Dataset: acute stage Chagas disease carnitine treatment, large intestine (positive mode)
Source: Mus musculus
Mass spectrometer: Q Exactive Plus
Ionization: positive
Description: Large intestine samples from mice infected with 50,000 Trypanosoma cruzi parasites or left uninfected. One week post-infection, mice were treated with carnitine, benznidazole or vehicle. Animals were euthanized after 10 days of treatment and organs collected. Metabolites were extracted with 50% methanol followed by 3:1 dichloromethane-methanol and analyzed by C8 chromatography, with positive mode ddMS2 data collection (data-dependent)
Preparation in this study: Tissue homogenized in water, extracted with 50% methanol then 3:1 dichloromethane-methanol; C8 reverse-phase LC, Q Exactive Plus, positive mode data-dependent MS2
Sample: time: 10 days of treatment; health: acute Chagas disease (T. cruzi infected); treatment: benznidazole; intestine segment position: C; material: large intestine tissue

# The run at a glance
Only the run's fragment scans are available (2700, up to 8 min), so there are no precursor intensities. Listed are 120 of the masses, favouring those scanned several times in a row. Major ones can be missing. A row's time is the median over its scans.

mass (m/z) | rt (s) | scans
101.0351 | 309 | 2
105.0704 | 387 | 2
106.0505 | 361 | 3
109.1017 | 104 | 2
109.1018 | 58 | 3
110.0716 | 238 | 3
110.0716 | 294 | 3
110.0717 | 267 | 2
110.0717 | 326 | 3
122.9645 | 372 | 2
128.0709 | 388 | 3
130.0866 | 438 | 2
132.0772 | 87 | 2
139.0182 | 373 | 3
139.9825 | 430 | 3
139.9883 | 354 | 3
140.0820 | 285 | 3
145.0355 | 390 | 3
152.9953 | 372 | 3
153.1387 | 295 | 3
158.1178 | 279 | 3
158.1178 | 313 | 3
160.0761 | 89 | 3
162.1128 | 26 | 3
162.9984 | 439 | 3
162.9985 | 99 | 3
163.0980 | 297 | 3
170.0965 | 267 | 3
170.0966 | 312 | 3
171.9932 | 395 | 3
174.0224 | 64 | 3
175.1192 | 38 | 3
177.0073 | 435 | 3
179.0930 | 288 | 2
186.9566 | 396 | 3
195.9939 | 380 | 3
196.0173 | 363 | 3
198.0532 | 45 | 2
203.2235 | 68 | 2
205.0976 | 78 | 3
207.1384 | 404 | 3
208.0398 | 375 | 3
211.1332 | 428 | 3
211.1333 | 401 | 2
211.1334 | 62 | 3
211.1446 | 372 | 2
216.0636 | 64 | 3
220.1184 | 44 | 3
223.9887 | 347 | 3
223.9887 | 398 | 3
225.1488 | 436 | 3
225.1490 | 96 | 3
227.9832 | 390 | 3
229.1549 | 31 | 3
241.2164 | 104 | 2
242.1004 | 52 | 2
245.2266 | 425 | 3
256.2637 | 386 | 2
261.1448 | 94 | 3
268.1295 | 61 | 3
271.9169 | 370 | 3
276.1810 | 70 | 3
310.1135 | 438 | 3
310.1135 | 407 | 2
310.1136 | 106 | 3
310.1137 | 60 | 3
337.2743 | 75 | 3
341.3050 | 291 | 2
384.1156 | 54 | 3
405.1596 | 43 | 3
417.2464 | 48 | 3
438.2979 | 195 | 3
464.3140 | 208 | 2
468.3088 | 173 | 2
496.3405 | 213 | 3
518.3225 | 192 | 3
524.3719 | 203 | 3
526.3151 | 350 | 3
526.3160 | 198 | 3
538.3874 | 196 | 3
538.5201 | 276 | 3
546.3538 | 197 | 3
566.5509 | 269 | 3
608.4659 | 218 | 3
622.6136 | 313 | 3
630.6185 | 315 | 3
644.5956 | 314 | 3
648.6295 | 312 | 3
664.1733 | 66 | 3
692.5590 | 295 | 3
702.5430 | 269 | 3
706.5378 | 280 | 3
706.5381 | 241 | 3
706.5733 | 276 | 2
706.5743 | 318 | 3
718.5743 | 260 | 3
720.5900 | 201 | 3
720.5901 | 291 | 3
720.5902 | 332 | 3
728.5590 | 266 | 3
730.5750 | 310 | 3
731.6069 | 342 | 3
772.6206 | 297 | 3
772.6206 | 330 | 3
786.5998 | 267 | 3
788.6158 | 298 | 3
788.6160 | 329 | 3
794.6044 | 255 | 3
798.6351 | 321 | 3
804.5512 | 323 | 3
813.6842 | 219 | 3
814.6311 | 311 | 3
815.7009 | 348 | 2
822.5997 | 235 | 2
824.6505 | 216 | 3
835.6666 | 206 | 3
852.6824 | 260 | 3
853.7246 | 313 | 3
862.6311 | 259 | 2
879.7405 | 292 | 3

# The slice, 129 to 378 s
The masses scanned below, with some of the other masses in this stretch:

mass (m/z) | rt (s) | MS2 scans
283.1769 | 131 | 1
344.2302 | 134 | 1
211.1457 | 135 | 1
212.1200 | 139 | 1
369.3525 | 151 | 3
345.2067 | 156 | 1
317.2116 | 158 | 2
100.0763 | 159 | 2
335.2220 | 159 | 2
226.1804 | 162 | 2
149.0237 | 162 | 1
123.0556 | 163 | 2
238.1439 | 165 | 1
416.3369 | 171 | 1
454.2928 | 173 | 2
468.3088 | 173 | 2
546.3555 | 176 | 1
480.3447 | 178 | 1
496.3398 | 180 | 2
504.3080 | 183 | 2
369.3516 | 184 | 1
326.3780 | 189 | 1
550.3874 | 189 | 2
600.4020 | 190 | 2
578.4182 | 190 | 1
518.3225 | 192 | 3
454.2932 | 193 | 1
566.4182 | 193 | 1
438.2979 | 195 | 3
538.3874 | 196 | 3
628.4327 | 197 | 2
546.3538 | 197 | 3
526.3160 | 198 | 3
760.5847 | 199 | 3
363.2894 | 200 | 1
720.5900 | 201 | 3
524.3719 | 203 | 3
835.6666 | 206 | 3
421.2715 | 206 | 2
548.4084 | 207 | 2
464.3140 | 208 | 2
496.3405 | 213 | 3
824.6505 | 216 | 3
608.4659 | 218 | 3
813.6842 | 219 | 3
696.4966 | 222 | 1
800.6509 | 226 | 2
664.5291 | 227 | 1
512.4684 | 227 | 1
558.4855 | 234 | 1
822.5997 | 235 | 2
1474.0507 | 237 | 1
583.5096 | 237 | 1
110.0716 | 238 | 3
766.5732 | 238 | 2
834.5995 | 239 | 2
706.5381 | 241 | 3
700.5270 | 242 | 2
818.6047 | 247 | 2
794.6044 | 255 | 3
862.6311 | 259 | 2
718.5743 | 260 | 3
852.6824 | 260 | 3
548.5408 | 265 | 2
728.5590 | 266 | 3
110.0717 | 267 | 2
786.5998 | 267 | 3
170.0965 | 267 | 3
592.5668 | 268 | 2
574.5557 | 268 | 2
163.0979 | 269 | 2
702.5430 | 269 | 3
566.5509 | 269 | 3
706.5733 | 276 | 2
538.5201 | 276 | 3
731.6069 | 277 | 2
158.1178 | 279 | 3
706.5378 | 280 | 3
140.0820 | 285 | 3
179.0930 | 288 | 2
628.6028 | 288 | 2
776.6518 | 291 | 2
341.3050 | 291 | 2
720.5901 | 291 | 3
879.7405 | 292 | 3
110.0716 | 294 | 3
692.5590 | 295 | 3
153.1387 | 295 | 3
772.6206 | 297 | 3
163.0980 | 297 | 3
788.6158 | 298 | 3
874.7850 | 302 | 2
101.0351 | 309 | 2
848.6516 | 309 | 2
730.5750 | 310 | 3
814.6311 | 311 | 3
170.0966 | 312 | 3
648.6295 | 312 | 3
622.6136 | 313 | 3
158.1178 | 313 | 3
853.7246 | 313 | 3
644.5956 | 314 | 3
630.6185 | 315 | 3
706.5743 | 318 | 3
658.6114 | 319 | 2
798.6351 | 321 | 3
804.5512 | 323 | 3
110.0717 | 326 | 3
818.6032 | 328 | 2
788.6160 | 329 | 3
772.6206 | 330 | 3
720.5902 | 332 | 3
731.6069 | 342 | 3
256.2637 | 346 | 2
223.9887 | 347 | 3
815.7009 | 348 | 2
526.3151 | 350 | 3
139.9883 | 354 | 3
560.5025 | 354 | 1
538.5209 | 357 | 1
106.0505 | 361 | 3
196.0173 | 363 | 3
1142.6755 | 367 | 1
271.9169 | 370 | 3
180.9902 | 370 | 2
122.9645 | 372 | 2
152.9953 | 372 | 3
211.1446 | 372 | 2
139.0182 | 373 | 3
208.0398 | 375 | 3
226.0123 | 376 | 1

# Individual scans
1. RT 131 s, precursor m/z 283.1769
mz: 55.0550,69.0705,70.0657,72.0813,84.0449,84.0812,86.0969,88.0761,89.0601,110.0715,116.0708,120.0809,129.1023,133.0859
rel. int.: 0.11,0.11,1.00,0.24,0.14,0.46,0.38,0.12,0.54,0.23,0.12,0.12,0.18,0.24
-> Tentative formulas, best first: C13H23N4O3+, score 0.67. The first would be C13H22N4O3 as [M+H]+. Under C13H23N4O3+: fragment formulas: 129.1023 C6H13N2O+, 120.0809 C8H10N+, 116.0708 C5H10NO2+, 110.0715 C5H8N3+, 88.0761 C4H10NO+, 86.0969 C5H12N+, 84.0812 C5H10N+, 84.0449 C4H6NO+, 72.0813 C4H10N+, 70.0657 C4H8N+, 69.0705 C5H9+, 55.0550 C4H7+. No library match.

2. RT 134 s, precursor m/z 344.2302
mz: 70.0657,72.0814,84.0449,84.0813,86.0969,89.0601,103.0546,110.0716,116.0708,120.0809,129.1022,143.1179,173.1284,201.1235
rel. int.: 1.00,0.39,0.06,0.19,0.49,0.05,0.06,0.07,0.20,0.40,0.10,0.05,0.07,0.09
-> Tentative formulas, best first: C15H30N5O4+, score 0.74. The first would be C15H29N5O4 as [M+H]+. Under C15H30N5O4+: fragments: 201.1235 C9H17N2O3+, 173.1284 C8H17N2O2+, 143.1179 C7H15N2O+, 129.1022 C6H13N2O+, 120.0809 C8H10N+, 116.0708 C5H10NO2+, 110.0716 C5H8N3+, 103.0546 C8H7+, 86.0969 C5H12N+, 84.0813 C5H10N+, 84.0449 C4H6NO+, 72.0814 C4H10N+, 70.0657 C4H8N+. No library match.

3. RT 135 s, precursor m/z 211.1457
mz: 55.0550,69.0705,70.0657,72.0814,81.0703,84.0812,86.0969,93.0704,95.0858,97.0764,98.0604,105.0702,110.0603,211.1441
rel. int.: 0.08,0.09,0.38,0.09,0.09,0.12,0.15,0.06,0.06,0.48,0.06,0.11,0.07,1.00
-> Tentative composition C11H19N2O2+.
Peaks:
  55.0550 = C4H7+
  69.0705 = C5H9+
  70.0657 = C4H8N+
  72.0814 = C4H10N+
  81.0703 = C6H9+
  84.0812 = C5H10N+
  86.0969 = C5H12N+
  93.0704 = C7H9+
  95.0858 = C7H11+
  97.0764 = C5H9N2+
  98.0604 = C5H8NO+
  105.0702 = C8H9+
  110.0603 = C6H8NO+
  211.1441 = C11H19N2O2+ precursor

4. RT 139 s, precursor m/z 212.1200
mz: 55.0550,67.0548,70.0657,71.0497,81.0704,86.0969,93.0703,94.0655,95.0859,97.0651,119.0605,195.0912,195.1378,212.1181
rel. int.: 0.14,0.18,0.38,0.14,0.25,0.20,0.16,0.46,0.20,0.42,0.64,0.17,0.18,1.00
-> By mass alone: 119.0605 C7H7N2+, 95.0859 C7H11+, 94.0655 C6H8N+, 93.0703 C7H9+, 86.0969 C5H12N+, 81.0704 C6H9+, 70.0657 C4H8N+, 67.0548 C5H7+, 55.0550 C4H7+. Formula: undetermined. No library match.

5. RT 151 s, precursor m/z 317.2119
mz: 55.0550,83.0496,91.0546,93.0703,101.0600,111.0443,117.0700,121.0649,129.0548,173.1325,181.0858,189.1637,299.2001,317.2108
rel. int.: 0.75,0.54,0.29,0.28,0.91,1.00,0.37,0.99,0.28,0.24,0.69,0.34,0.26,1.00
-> Ion formula C20H29O3+; adduct and structure open.
Peaks:
  55.0550 = C4H7+
  83.0496 = C5H7O+
  91.0546 = C7H7+
  93.0703 = C7H9+
  101.0600 = C5H9O2+
  111.0443 = C6H7O2+
  117.0700 = C9H9+
  121.0649 = C8H9O+
  129.0548 = C6H9O3+
  173.1325 = C13H17+
  181.0858 = C10H13O3+
  189.1637 = C14H21+
  299.2001 = C20H27O2+ loss of H2O
  317.2108 = C20H29O3+ precursor

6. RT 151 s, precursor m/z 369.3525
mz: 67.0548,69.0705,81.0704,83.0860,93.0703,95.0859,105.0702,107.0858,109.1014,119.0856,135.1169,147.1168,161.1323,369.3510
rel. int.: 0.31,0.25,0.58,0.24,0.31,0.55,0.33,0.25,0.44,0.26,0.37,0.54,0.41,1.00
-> Formula only (level 4): ion C27H45+; adduct uncertain.
Peaks:
  67.0548 = C5H7+
  69.0705 = C5H9+
  81.0704 = C6H9+
  83.0860 = C6H11+
  93.0703 = C7H9+
  95.0859 = C7H11+
  105.0702 = C8H9+
  107.0858 = C8H11+
  109.1014 = C8H13+
  119.0856 = C9H11+
  135.1169 = C10H15+
  147.1168 = C11H15+
  161.1323 = C12H17+
  369.3510 = C27H45+ precursor

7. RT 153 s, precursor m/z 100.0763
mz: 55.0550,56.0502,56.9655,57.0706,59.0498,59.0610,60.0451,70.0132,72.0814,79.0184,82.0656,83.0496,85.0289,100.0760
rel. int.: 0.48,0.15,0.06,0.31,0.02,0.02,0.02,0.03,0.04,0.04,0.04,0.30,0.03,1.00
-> Ion formula C5H10NO+; adduct and structure open.
Peaks:
  55.0550 = C4H7+ loss of CH3NO
  56.0502 = C3H6N+ loss of C2H4O
  57.0706 = C4H9+ loss of HNCO
  59.0498 = C3H7O+ loss of C2H3N
  60.0451 = C2H6NO+ loss of C3H4
  72.0814 = C4H10N+ loss of CO
  82.0656 = C5H8N+ loss of H2O
  83.0496 = C5H7O+ loss of NH3
  100.0760 = C5H10NO+ precursor
Ranked candidates for C5H9NO [M+H]+:
  19% 2-methylbut-2-enamide, CC=C(C)C(N)=O
  81% other

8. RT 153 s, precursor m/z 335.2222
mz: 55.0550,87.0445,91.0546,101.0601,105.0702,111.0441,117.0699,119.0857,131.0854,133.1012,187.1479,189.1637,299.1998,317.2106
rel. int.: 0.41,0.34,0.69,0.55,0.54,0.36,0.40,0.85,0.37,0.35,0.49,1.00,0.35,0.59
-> Ion formula C20H31O4+; adduct and structure open.
Peaks:
  55.0550 = C4H7+
  87.0445 = C4H7O2+
  91.0546 = C7H7+
  101.0601 = C5H9O2+
  105.0702 = C8H9+
  111.0441 = C6H7O2+
  117.0699 = C9H9+
  119.0857 = C9H11+
  131.0854 = C10H11+
  133.1012 = C10H13+
  187.1479 = C14H19+
  189.1637 = C14H21+
  317.2106 = C20H29O3+ loss of H2O

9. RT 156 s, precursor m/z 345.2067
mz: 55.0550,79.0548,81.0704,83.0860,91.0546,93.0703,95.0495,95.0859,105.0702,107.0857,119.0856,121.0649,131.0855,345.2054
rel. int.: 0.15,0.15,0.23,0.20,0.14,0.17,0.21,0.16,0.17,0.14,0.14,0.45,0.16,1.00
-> Formula only (level 4): ion C21H29O4+; adduct uncertain.
Peaks:
  55.0550 = C4H7+
  79.0548 = C6H7+
  81.0704 = C6H9+
  83.0860 = C6H11+
  91.0546 = C7H7+
  93.0703 = C7H9+
  95.0495 = C6H7O+
  95.0859 = C7H11+
  105.0702 = C8H9+
  107.0857 = C8H11+
  119.0856 = C9H11+
  121.0649 = C8H9O+
  131.0855 = C10H11+
  345.2054 = C21H29O4+ precursor

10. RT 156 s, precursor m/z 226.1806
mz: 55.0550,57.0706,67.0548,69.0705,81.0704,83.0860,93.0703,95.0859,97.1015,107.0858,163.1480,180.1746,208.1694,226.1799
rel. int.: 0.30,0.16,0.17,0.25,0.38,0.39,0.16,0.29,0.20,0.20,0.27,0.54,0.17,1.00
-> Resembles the [M+H-H2O]+ spectrum of FA 13:1;O2 (m/z 227.1642); the precursor differs by +HN -O. (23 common, 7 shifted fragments) Ion formula C13H24NO2+. Suggests O replaced by NH (such as acid to amide). The formula is firmer than the structure.
Peaks:
  55.0550 = C4H7+
  57.0706 = C4H9+
  67.0548 = C5H7+
  69.0705 = C5H9+
  81.0704 = C6H9+
  83.0860 = C6H11+
  93.0703 = C7H9+
  95.0859 = C7H11+
  97.1015 = C7H13+
  107.0858 = C8H11+
  163.1480 = C12H19+ loss of CH5NO2
  180.1746 = C12H22N+ loss of CH2O2
  226.1799 = C13H24NO2+ precursor

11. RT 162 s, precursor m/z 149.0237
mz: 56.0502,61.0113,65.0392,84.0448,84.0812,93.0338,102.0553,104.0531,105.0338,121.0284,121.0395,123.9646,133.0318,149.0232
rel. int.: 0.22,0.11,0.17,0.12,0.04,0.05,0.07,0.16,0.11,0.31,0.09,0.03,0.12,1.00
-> Losses from the precursor: CO to 121.0284, CO2 to 105.0338. By mass alone: 102.0553 C4H8NO2+, 93.0338 C6H5O+, 84.0448 C4H6NO+. Formula: undetermined. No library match.

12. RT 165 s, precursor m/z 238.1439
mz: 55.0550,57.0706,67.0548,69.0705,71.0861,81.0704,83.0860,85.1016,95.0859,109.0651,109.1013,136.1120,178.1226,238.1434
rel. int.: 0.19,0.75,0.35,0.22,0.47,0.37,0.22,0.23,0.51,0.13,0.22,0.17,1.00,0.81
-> Ion formula C13H20NO3+; adduct and structure open.
Peaks:
  55.0550 = C4H7+
  57.0706 = C4H9+
  67.0548 = C5H7+
  69.0705 = C5H9+
  71.0861 = C5H11+
  81.0704 = C6H9+
  83.0860 = C6H11+
  85.1016 = C6H13+
  95.0859 = C7H11+
  109.0651 = C7H9O+
  109.1013 = C8H13+
  178.1226 = C11H16NO+ loss of C2H4O2
  238.1434 = C13H20NO3+ precursor

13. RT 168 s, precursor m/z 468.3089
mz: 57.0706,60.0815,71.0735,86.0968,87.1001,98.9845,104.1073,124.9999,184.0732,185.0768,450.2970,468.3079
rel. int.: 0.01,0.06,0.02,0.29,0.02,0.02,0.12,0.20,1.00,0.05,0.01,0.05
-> Level 3: LPC 14:0 | C22H46NO7P | [M+H]+.
Peaks:
  60.0815 = C3H10N+
  86.0968 = C5H12N+
  104.1073 = C5H14NO+
  124.9999 = C2H6O4P+
  184.0732 = C5H15NO4P+
  468.3079 = C22H47NO7P+ precursor

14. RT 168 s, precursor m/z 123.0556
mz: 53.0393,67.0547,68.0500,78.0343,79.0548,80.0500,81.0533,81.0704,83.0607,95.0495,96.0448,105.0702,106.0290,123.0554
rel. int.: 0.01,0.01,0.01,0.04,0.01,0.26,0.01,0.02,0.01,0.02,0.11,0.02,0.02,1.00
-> [M+H]+ of Nicotinamide (C6H6N2O); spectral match. NC(=O)c1cccnc1 The isomer Isonicotinamide (NC(=O)c1ccncc1) fits about as well.
Peaks:
  53.0393 = C4H5+ loss of C2H2N2O
  68.0500 = C4H6N+ loss of C2HNO
  78.0343 = C5H4N+ loss of CH3NO
  80.0500 = C5H6N+ loss of HNCO
  96.0448 = C5H6NO+ loss of HCN
  106.0290 = C6H4NO+ loss of NH3
  123.0554 = C6H7N2O+ precursor

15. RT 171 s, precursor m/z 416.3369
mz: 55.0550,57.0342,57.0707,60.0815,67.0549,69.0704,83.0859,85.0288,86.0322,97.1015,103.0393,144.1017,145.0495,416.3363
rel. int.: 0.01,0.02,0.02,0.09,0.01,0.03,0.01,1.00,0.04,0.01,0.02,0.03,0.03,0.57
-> acylcarnitine; CAR 16:0;O; C23H45NO5; [M+H]+.
Peaks:
  60.0815 = C3H10N+
  85.0288 = C4H5O2+
  416.3363 = C23H46NO5+ precursor

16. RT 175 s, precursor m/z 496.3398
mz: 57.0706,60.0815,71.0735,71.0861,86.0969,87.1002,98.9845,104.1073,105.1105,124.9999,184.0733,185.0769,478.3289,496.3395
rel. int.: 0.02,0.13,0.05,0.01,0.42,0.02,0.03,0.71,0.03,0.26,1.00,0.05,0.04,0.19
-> Fragments are those of a lysophosphatidylcholine. Mass fits LPC 16:0, C24H50NO7P, as [M+H]+. Branching and the place of the chain on the backbone are not determined.
Peaks:
  60.0815 = C3H10N+
  86.0969 = C5H12N+
  104.1073 = C5H14NO+
  124.9999 = C2H6O4P+
  184.0733 = C5H15NO4P+
  478.3289 = C24H49NO6P+ loss of H2O
  496.3395 = C24H51NO7P+ precursor

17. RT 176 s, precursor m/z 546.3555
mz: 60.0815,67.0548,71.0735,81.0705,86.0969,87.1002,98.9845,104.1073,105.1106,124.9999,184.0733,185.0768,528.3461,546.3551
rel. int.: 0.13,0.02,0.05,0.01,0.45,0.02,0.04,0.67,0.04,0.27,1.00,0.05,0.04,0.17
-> LPC 20:3, C28H52NO7P, [M+H]+; lysophosphatidylcholine by its class-specific fragments.
Peaks:
  60.0815 = C3H10N+
  86.0969 = C5H12N+
  104.1073 = C5H14NO+
  124.9999 = C2H6O4P+
  184.0733 = C5H15NO4P+
  546.3551 = C28H53NO7P+ precursor

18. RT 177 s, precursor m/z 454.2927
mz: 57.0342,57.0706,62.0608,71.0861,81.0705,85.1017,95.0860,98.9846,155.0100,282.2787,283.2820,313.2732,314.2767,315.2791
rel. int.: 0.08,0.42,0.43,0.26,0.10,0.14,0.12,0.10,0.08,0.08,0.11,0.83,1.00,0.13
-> Appears at about the same time as scan 15, and together they fit one molecule, C23H45NO5, as [M+H]+ there and [M+K]+ here. From this scan alone: LPE 16:0, C21H44NO7P, [M+H]+; lysophosphatidylethanolamine by its class-specific fragments.
Peaks:
  57.0342 = C3H5O+
  57.0706 = C4H9+
  62.0608 = C2H8NO+
  71.0861 = C5H11+
  81.0705 = C6H9+
  85.1017 = C6H13+
  95.0860 = C7H11+
  98.9846 = H4O4P+
  155.0100 = C3H8O5P+
  282.2787 = C18H36NO+
  313.2732 = C19H37O3+

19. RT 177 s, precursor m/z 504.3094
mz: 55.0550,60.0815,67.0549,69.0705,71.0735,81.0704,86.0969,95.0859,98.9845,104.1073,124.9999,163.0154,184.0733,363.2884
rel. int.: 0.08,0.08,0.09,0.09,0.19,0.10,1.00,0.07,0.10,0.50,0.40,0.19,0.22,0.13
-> Ion formula C25H47NO7P+; adduct and structure open. Likely class: Glycerophospholipids.
Peaks:
  55.0550 = C4H7+
  60.0815 = C3H10N+
  67.0549 = C5H7+
  69.0705 = C5H9+
  81.0704 = C6H9+
  86.0969 = C5H12N+
  95.0859 = C7H11+
  98.9845 = H4O4P+
  104.1073 = C5H14NO+
  124.9999 = C2H6O4P+
  163.0154 = C5H8O4P+
  184.0733 = C5H15NO4P+

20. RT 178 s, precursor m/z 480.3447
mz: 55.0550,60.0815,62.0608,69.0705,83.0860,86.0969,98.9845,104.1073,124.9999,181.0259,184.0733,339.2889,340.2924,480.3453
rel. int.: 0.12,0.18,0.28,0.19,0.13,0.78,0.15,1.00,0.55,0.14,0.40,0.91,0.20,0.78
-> Level 3: C24H50NO6P | [M+H]+ | LPC O-16:1 or isomer. Class: ether lysophosphatidylcholine.
Peaks:
  83.0860 = C6H11+
  86.0969 = C5H12N+
  98.9845 = H4O4P+
  104.1073 = C5H14NO+
  124.9999 = C2H6O4P+
  181.0259 = C5H10O5P+
  184.0733 = C5H15NO4P+
  339.2889 = C21H39O3+
  480.3453 = C24H51NO6P+ precursor

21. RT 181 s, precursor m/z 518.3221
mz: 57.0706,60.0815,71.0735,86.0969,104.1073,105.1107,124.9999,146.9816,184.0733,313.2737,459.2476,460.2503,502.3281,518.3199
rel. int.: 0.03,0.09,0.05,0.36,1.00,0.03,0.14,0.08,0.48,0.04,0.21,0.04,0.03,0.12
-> [M+Na]+ of C24H50NO7P. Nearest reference: LPC 16:0; the fit is partial. Compound class: lysophosphatidylcholine.
Peaks:
  57.0706 = C4H9+
  60.0815 = C3H10N+
  86.0969 = C5H12N+
  104.1073 = C5H14NO+
  146.9816 = C2H5NaO4P+
  313.2737 = C19H37O3+
  459.2476 = C21H41NaO7P+ loss of C3H9N
  518.3199 = C24H50NNaO7P+ precursor

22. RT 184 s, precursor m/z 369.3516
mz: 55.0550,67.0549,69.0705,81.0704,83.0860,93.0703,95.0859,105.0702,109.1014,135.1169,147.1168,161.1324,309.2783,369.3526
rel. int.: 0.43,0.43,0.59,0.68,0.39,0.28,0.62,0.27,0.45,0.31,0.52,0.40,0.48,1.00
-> Ion formula C27H45+; adduct and structure open.
Peaks:
  55.0550 = C4H7+
  67.0549 = C5H7+
  69.0705 = C5H9+
  81.0704 = C6H9+
  83.0860 = C6H11+
  93.0703 = C7H9+
  95.0859 = C7H11+
  105.0702 = C8H9+
  109.1014 = C8H13+
  135.1169 = C10H15+
  147.1168 = C11H15+
  161.1324 = C12H17+
  369.3526 = C27H45+ precursor

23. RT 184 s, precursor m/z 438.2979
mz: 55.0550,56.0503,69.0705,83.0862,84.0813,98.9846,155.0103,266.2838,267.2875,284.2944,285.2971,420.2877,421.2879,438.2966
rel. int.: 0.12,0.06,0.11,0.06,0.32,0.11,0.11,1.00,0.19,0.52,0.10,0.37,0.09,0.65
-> [M+H]+ of C21H44NO6P. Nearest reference: LPE O-16:1; the fit is partial. Double-bond position and branching are not determined.
Peaks:
  83.0862 = C6H11+
  84.0813 = C5H10N+
  98.9846 = H4O4P+
  155.0103 = C3H8O5P+
  266.2838 = C18H36N+
  284.2944 = C18H38NO+
  420.2877 = C21H43NO5P+ loss of H2O
  438.2966 = C21H45NO6P+ precursor

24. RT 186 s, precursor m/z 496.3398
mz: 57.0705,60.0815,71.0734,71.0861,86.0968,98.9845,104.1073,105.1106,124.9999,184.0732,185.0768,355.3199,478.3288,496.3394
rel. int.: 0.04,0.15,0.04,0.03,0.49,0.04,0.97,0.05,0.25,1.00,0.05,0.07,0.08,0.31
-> Ion formula C24H51NO7P+; adduct and structure open. Likely class: Glycerophospholipids.
Peaks:
  60.0815 = C3H10N+
  86.0968 = C5H12N+
  98.9845 = H4O4P+
  104.1073 = C5H14NO+
  124.9999 = C2H6O4P+
  184.0732 = C5H15NO4P+
  478.3288 = C24H49NO6P+ loss of H2O
  496.3394 = C24H51NO7P+ precursor

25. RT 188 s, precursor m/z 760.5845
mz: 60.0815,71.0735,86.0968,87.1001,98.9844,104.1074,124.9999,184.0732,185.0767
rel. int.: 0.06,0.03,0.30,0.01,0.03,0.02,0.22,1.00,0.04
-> Lipid: PC 34:1 (C42H82NO8P, [M+H]+).
Peaks:
  60.0815 = C3H10N+
  86.0968 = C5H12N+
  124.9999 = C2H6O4P+
  184.0732 = C5H15NO4P+

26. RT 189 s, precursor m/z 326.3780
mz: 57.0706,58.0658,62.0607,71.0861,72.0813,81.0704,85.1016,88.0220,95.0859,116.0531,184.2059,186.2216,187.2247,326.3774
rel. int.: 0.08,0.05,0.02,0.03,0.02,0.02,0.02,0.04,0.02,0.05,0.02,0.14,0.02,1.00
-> Ion formula C22H48N+; adduct and structure open. Likely class: Organonitrogen compounds.
Peaks:
  57.0706 = C4H9+
  58.0658 = C3H8N+
  71.0861 = C5H11+
  72.0813 = C4H10N+
  85.1016 = C6H13+
  184.2059 = C12H26N+
  186.2216 = C12H28N+
  326.3774 = C22H48N+ precursor

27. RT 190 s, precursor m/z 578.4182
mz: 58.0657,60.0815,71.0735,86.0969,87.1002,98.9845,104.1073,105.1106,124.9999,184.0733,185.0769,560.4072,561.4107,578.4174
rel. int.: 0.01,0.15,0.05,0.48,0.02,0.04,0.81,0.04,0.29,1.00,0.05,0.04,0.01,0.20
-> Lipid: LPC 22:1 (C30H60NO7P, [M+H]+).
Peaks:
  60.0815 = C3H10N+
  86.0969 = C5H12N+
  98.9845 = H4O4P+
  104.1073 = C5H14NO+
  124.9999 = C2H6O4P+
  184.0733 = C5H15NO4P+
  560.4072 = C30H59NO6P+ loss of H2O
  578.4174 = C30H61NO7P+ precursor

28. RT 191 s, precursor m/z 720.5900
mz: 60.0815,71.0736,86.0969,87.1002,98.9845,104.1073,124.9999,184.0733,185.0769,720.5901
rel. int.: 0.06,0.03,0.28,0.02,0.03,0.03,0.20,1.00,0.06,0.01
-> [M+H]+ of PC O-32:0, C40H82NO7P (rule-based lipid annotation).
Peaks:
  60.0815 = C3H10N+
  86.0969 = C5H12N+
  124.9999 = C2H6O4P+
  184.0733 = C5H15NO4P+
  720.5901 = C40H83NO7P+ precursor

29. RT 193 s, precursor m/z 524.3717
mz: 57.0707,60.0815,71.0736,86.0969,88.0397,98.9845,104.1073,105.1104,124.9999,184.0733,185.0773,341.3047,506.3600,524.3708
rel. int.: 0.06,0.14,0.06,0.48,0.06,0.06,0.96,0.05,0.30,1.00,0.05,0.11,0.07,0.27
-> LPC 18:0, C26H54NO7P, [M+H]+; lysophosphatidylcholine by its class-specific fragments.
Peaks:
  57.0707 = C4H9+
  60.0815 = C3H10N+
  86.0969 = C5H12N+
  88.0397 = C3H6NO2+
  98.9845 = H4O4P+
  104.1073 = C5H14NO+
  124.9999 = C2H6O4P+
  184.0733 = C5H15NO4P+
  341.3047 = C21H41O3+
  506.3600 = C26H53NO6P+ loss of H2O
  524.3708 = C26H55NO7P+ precursor

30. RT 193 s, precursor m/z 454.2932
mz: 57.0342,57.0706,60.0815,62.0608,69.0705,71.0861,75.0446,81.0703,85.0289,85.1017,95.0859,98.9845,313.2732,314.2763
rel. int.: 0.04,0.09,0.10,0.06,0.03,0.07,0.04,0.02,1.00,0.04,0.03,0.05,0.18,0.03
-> Lipid LPE 16:0 (C21H44NO7P, [M+H]+); chains and positions are not fixed.
Peaks:
  57.0342 = C3H5O+
  57.0706 = C4H9+
  60.0815 = C3H10N+
  62.0608 = C2H8NO+
  71.0861 = C5H11+
  85.0289 = C4H5O2+
  98.9845 = H4O4P+

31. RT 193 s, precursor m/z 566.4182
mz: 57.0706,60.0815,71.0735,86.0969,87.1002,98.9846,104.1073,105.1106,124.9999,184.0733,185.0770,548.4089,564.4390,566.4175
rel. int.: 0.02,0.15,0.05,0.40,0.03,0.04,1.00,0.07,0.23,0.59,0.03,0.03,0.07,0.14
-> lysophosphatidylcholine; LPC 21:0; C29H60NO7P; [M+H]+.
Peaks:
  60.0815 = C3H10N+
  86.0969 = C5H12N+
  104.1073 = C5H14NO+
  124.9999 = C2H6O4P+
  184.0733 = C5H15NO4P+
  566.4175 = C29H61NO7P+ precursor

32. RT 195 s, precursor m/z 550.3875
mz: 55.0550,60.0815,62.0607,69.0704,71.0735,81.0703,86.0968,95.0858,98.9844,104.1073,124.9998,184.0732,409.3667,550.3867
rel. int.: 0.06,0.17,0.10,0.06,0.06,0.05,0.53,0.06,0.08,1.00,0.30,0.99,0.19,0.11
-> Ion formula C28H57NO7P+; adduct and structure open.
Peaks:
  55.0550 = C4H7+
  60.0815 = C3H10N+
  62.0607 = C2H8NO+
  69.0704 = C5H9+
  81.0703 = C6H9+
  86.0968 = C5H12N+
  95.0858 = C7H11+
  98.9844 = H4O4P+
  104.1073 = C5H14NO+
  124.9998 = C2H6O4P+
  184.0732 = C5H15NO4P+
  550.3867 = C28H57NO7P+ precursor

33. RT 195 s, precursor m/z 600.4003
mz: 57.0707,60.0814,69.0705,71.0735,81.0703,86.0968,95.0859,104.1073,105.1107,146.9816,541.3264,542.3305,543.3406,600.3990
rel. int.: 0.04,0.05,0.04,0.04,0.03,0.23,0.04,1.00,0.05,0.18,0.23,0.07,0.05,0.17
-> Comes out with scan 27, and together they fit one molecule, C30H60NO7P, as [M+H]+ there and [M+Na]+ here. Lipid LPC 22:1 (C30H60NO7P, [M+Na]+); chains and positions are not fixed.
Peaks:
  57.0707 = C4H9+
  60.0814 = C3H10N+
  69.0705 = C5H9+
  86.0968 = C5H12N+
  104.1073 = C5H14NO+
  146.9816 = C2H5NaO4P+
  541.3264 = C27H51NaO7P+ loss of C3H9N
  600.3990 = C30H60NNaO7P+ precursor

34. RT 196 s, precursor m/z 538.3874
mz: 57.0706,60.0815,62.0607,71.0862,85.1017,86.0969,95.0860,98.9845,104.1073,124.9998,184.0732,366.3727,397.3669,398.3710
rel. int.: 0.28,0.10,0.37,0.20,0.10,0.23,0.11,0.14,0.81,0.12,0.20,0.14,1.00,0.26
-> Ion formula C27H57NO7P+; adduct and structure open.
Peaks:
  57.0706 = C4H9+
  60.0815 = C3H10N+
  62.0607 = C2H8NO+
  71.0862 = C5H11+
  85.1017 = C6H13+
  86.0969 = C5H12N+
  95.0860 = C7H11+
  98.9845 = H4O4P+
  104.1073 = C5H14NO+
  124.9998 = C2H6O4P+
  184.0732 = C5H15NO4P+
  366.3727 = C24H48NO+
  397.3669 = C25H49O3+

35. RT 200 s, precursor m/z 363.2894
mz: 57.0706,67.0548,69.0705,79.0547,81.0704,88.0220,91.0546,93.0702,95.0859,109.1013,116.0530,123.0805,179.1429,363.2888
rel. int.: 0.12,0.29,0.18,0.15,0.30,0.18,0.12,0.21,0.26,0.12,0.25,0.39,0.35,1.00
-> Ion C23H39O3+, likely [M+H]+ of C23H38O3; structure open.
Peaks:
  57.0706 = C4H9+
  67.0548 = C5H7+
  69.0705 = C5H9+
  79.0547 = C6H7+
  81.0704 = C6H9+
  91.0546 = C7H7+
  93.0702 = C7H9+
  95.0859 = C7H11+
  109.1013 = C8H13+
  123.0805 = C8H11O+
  179.1429 = C12H19O+
  363.2888 = C23H39O3+ precursor
Ranked candidates for C23H38O3 [M+H]+:
  29% methyl 11-(3,4-dimethyl-5-pentylfuran-2-yl)undec-10-enoate, CCCCCc1oc(C=CCCCCCCCCC(=O)OC)c(C)c1C
  71% other

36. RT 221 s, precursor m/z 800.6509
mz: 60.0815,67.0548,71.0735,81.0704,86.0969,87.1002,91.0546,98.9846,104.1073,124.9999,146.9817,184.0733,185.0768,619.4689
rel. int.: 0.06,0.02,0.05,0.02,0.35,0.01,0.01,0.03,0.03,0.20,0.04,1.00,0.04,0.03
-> Lipid PC O-38:2 (C46H90NO7P, [M+H]+); chains and positions are not fixed.
Peaks:
  60.0815 = C3H10N+
  86.0969 = C5H12N+
  124.9999 = C2H6O4P+
  184.0733 = C5H15NO4P+

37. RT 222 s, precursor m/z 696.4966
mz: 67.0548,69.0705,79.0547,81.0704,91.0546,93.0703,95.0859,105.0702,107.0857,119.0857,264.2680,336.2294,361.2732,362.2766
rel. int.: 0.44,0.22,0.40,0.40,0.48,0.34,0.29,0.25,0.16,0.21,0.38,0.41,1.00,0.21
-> Ion formula C39H71NO7P+; adduct and structure open. Likely class: Glycerophospholipids.
Peaks:
  67.0548 = C5H7+
  69.0705 = C5H9+
  79.0547 = C6H7+
  81.0704 = C6H9+
  91.0546 = C7H7+
  93.0703 = C7H9+
  95.0859 = C7H11+
  105.0702 = C8H9+
  107.0857 = C8H11+
  119.0857 = C9H11+
  336.2294 = C16H35NO4P+
  361.2732 = C23H37O3+

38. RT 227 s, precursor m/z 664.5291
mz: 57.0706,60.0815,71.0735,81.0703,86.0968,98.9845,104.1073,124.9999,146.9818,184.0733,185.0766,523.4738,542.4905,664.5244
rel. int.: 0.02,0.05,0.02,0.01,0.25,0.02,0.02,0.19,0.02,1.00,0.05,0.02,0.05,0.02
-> Lipid PC O-28:0 (C36H74NO7P, [M+H]+); chains and positions are not fixed.
Peaks:
  60.0815 = C3H10N+
  86.0968 = C5H12N+
  124.9999 = C2H6O4P+
  184.0733 = C5H15NO4P+
  664.5244 = C36H75NO7P+ precursor

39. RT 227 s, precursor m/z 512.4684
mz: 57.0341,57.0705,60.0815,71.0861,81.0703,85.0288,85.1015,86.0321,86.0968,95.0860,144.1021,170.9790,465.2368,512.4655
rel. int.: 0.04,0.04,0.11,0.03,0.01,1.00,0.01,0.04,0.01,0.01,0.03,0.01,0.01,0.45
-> Ion formula C31H62NO4+; adduct and structure open. Likely class: Fatty Acyls.
Peaks:
  57.0705 = C4H9+
  60.0815 = C3H10N+
  85.0288 = C4H5O2+
  512.4655 = C31H62NO4+ precursor

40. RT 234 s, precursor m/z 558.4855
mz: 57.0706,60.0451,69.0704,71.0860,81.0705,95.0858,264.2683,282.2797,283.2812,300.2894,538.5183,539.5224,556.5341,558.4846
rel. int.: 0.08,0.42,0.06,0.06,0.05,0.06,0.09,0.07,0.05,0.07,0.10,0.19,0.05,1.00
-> Lipid Cer 34:2;O2 (C34H65NO3, [M+Na]+); chains and positions are not fixed. This ion alone may not settle the call.
Peaks:
  57.0706 = C4H9+
  60.0451 = C2H6NO+
  69.0704 = C5H9+
  71.0860 = C5H11+
  81.0705 = C6H9+
  95.0858 = C7H11+
  264.2683 = C18H34N+
  282.2797 = C18H36NO+
  300.2894 = C18H38NO2+
  558.4846 = C34H65NNaO3+ precursor

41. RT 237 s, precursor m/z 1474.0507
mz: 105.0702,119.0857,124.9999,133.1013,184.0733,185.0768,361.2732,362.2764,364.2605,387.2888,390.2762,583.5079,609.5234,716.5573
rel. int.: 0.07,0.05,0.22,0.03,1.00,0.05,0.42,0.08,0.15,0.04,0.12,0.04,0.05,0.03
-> By mass alone: 119.0857 C9H11+, 105.0702 C8H9+. Formula: undetermined. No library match.

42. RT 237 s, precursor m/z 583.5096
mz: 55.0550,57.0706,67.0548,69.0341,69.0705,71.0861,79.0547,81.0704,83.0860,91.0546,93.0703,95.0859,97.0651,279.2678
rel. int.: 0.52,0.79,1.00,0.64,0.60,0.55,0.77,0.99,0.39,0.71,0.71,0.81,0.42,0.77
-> Formula only (level 4): ion C39H67O3+; adduct uncertain.
Peaks:
  55.0550 = C4H7+
  57.0706 = C4H9+
  67.0548 = C5H7+
  69.0341 = C4H5O+
  69.0705 = C5H9+
  71.0861 = C5H11+
  79.0547 = C6H7+
  81.0704 = C6H9+
  83.0860 = C6H11+
  91.0546 = C7H7+
  93.0703 = C7H9+
  95.0859 = C7H11+
  97.0651 = C6H9O+
  279.2678 = C19H35O+

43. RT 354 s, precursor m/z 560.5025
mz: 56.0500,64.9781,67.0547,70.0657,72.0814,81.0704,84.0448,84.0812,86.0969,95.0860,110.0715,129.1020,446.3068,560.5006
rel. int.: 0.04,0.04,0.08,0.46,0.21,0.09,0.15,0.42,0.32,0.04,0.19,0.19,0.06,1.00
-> Likely the lipid Cer 34:1;O2 (C34H67NO3, [M+Na]+). This ion alone may not settle the call.
Peaks:
  56.0500 = C3H6N+
  67.0547 = C5H7+
  70.0657 = C4H8N+
  72.0814 = C4H10N+
  81.0704 = C6H9+
  84.0448 = C4H6NO+
  84.0812 = C5H10N+
  86.0969 = C5H12N+
  95.0860 = C7H11+
  560.5006 = C34H67NNaO3+ precursor

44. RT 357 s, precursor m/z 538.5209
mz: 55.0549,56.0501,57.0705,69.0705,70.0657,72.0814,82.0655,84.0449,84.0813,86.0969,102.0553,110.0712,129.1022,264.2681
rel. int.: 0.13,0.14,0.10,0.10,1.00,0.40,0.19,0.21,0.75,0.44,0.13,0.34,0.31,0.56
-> Comes out with scan 43, and together they fit one molecule, C34H67NO3, as [M+Na]+ there and [M+H]+ here. That would make the ion C34H68NO3+.
Peaks:
  55.0549 = C4H7+
  56.0501 = C3H6N+
  57.0705 = C4H9+
  69.0705 = C5H9+
  70.0657 = C4H8N+
  72.0814 = C4H10N+
  82.0655 = C5H8N+
  84.0449 = C4H6NO+
  84.0813 = C5H10N+
  86.0969 = C5H12N+
  102.0553 = C4H8NO2+

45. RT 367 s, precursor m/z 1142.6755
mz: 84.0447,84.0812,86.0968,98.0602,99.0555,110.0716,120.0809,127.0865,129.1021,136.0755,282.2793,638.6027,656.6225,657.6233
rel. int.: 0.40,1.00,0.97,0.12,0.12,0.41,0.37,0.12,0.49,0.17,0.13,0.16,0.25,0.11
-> By mass alone: 120.0809 C8H10N+, 110.0716 C5H8N3+, 99.0555 C4H7N2O+, 98.0602 C5H8NO+, 86.0968 C5H12N+, 84.0812 C5H10N+, 84.0447 C4H6NO+. Formula: undetermined. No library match.

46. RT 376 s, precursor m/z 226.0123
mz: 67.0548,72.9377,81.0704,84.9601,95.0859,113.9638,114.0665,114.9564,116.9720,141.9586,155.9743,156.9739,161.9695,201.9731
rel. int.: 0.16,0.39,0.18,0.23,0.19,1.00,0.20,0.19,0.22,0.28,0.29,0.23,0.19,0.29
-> Likely inorganic or metal-containing ion.

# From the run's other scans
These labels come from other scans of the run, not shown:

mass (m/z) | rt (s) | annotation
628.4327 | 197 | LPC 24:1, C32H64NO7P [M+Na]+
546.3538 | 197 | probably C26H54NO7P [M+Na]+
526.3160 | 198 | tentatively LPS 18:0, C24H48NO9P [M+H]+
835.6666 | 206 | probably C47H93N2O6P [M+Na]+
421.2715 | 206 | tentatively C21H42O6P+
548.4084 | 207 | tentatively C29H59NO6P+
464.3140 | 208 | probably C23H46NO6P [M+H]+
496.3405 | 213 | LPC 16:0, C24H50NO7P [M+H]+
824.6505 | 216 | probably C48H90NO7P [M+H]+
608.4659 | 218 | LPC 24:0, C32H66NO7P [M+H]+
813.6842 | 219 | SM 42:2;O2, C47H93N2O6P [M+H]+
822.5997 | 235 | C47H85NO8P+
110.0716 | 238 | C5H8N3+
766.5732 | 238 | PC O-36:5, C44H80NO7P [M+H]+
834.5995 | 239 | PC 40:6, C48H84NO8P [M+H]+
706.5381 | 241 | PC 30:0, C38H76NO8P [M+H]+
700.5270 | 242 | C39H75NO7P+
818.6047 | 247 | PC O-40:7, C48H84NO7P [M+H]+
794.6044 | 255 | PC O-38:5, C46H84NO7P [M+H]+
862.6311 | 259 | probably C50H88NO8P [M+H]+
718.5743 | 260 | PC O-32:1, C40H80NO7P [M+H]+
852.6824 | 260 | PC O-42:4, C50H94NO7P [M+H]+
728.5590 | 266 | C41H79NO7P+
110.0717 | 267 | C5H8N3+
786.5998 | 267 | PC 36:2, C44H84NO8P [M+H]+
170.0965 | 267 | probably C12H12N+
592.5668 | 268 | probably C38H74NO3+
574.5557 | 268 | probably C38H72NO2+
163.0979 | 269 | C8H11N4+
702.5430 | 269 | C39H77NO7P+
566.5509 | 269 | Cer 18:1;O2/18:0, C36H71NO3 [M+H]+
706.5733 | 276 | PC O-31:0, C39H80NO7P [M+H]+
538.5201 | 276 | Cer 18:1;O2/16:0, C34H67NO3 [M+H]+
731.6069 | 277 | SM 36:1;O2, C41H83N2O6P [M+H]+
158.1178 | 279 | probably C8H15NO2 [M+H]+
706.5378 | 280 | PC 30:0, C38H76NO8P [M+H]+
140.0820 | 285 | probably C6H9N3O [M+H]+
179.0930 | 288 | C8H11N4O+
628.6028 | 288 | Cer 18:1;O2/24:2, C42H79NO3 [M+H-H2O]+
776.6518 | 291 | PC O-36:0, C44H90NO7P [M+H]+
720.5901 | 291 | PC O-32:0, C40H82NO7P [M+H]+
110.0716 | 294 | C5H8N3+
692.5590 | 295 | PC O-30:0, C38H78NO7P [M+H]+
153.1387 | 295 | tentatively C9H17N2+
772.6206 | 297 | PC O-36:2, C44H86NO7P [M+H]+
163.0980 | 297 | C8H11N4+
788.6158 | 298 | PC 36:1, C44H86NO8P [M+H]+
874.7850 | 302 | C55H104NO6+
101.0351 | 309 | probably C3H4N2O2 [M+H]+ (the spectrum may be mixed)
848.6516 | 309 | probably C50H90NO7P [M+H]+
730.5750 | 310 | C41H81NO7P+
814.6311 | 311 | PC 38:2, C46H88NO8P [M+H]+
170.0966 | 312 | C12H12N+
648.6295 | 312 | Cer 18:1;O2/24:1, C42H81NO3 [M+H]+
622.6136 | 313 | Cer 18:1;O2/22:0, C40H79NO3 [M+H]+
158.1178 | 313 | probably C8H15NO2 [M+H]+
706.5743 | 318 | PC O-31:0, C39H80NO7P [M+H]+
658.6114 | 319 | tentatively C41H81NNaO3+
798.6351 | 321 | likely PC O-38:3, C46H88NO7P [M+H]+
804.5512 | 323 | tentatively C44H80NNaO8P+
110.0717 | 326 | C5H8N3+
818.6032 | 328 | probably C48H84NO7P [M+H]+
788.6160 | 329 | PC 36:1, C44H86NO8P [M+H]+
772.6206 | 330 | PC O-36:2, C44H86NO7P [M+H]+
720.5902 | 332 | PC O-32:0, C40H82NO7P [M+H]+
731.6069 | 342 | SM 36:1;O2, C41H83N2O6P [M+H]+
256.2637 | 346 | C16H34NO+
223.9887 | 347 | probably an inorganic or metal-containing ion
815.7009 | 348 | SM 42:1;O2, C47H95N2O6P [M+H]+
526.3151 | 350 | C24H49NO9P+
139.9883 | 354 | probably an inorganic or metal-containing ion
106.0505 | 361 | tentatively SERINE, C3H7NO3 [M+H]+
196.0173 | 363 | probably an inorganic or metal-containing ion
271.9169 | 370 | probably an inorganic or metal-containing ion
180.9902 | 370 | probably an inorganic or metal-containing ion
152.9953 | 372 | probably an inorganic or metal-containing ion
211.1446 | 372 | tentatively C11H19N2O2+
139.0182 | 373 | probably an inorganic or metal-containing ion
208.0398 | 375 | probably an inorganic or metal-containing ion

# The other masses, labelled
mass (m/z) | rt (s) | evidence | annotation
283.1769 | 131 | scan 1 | unassigned
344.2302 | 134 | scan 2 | unassigned
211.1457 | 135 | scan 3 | tentatively C11H19N2O2+
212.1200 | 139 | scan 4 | unassigned
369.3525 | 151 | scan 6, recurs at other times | C27H45+ (perhaps background, or a peak's tail)
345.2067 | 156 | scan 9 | C21H29O4+
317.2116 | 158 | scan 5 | C20H29O3+
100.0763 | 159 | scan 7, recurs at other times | C5H10NO+ (perhaps background, or a peak's tail)
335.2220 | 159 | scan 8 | C20H31O4+
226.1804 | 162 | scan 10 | C13H24NO2+
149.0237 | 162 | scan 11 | unassigned
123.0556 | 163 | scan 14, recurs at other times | putatively Nicotinamide or an isomer, C6H6N2O [M+H]+ (perhaps background, or a peak's tail)
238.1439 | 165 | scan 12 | C13H20NO3+
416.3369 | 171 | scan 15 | CAR 16:0;O, C23H45NO5 [M+H]+
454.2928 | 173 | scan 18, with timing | LPE 16:0, C21H44NO7P [M+H]+, though it may just be [M+K]+ of the molecule that gives 416.3369 (CAR 16:0;O)
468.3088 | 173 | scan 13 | LPC 14:0, C22H46NO7P [M+H]+
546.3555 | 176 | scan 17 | LPC 20:3, C28H52NO7P [M+H]+
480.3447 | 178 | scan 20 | tentatively LPC O-16:1 or an isomer, C24H50NO6P [M+H]+
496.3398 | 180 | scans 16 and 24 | LPC 16:0, C24H50NO7P [M+H]+
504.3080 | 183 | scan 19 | C25H47NO7P+
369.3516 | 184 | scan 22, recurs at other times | C27H45+ (perhaps background, or a peak's tail)
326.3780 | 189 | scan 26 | C22H48N+
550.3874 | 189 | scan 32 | C28H57NO7P+
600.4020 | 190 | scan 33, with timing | probably [M+Na]+ of the molecule that gives 578.4182 (LPC 22:1)
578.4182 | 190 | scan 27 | LPC 22:1, C30H60NO7P [M+H]+
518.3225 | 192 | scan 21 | tentatively LPC 16:0 or an isomer, C24H50NO7P [M+Na]+
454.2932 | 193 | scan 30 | LPE 16:0, C21H44NO7P [M+H]+
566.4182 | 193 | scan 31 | LPC 21:0, C29H60NO7P [M+H]+
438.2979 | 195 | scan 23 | tentatively LPE O-16:1 or an isomer, C21H44NO6P [M+H]+
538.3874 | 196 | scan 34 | C27H57NO7P+
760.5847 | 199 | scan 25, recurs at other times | PC 34:1, C42H82NO8P [M+H]+ (perhaps background, or a peak's tail)
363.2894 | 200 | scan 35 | probably C23H38O3 [M+H]+
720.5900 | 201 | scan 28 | PC O-32:0, C40H82NO7P [M+H]+
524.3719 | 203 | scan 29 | LPC 18:0, C26H54NO7P [M+H]+
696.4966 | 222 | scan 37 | C39H71NO7P+
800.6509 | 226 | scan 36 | PC O-38:2, C46H90NO7P [M+H]+
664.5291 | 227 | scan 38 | PC O-28:0, C36H74NO7P [M+H]+
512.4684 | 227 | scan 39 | C31H62NO4+
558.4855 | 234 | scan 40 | likely Cer 34:2;O2, C34H65NO3 [M+Na]+
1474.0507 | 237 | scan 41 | unassigned
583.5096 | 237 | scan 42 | C39H67O3+
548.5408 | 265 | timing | probably [M+H-H2O]+ of the molecule that gives 566.5509 (Cer 18:1;O2/18:0)
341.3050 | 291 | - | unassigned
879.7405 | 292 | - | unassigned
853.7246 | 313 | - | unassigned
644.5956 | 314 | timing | probably [M+Na]+ of the molecule that gives 622.6136 (Cer 18:1;O2/22:0)
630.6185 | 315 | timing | probably [M+H-H2O]+ of the molecule that gives 648.6295 (Cer 18:1;O2/24:1)
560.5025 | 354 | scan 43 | likely Cer 34:1;O2, C34H67NO3 [M+Na]+
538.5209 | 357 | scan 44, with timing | probably [M+H]+ of the molecule that gives 560.5025 (likely Cer 34:1;O2)
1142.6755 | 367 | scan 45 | unassigned
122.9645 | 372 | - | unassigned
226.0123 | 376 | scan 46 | probably an inorganic or metal-containing ion

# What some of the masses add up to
- At 190 s, 2 masses probably come from one molecule, LPC 22:1 (C30H60NO7P): 578.4182 [M+H]+ and 600.4020 [M+Na]+.
- At 269 s, 2 masses probably come from one molecule, Cer 18:1;O2/18:0 (C36H71NO3): 566.5509 [M+H]+ and 548.5408 [M+H-H2O]+.
- At 312 s, 2 masses probably come from one molecule, Cer 18:1;O2/24:1 (C42H81NO3): 648.6295 [M+H]+ and 630.6185 [M+H-H2O]+.
- At 313 s, 2 masses probably come from one molecule, Cer 18:1;O2/22:0 (C40H79NO3): 622.6136 [M+H]+ and 644.5956 [M+Na]+.
- At 354 s, 2 masses probably come from one molecule, likely Cer 34:1;O2 (C34H67NO3): 560.5025 [M+Na]+ and 538.5209 [M+H]+.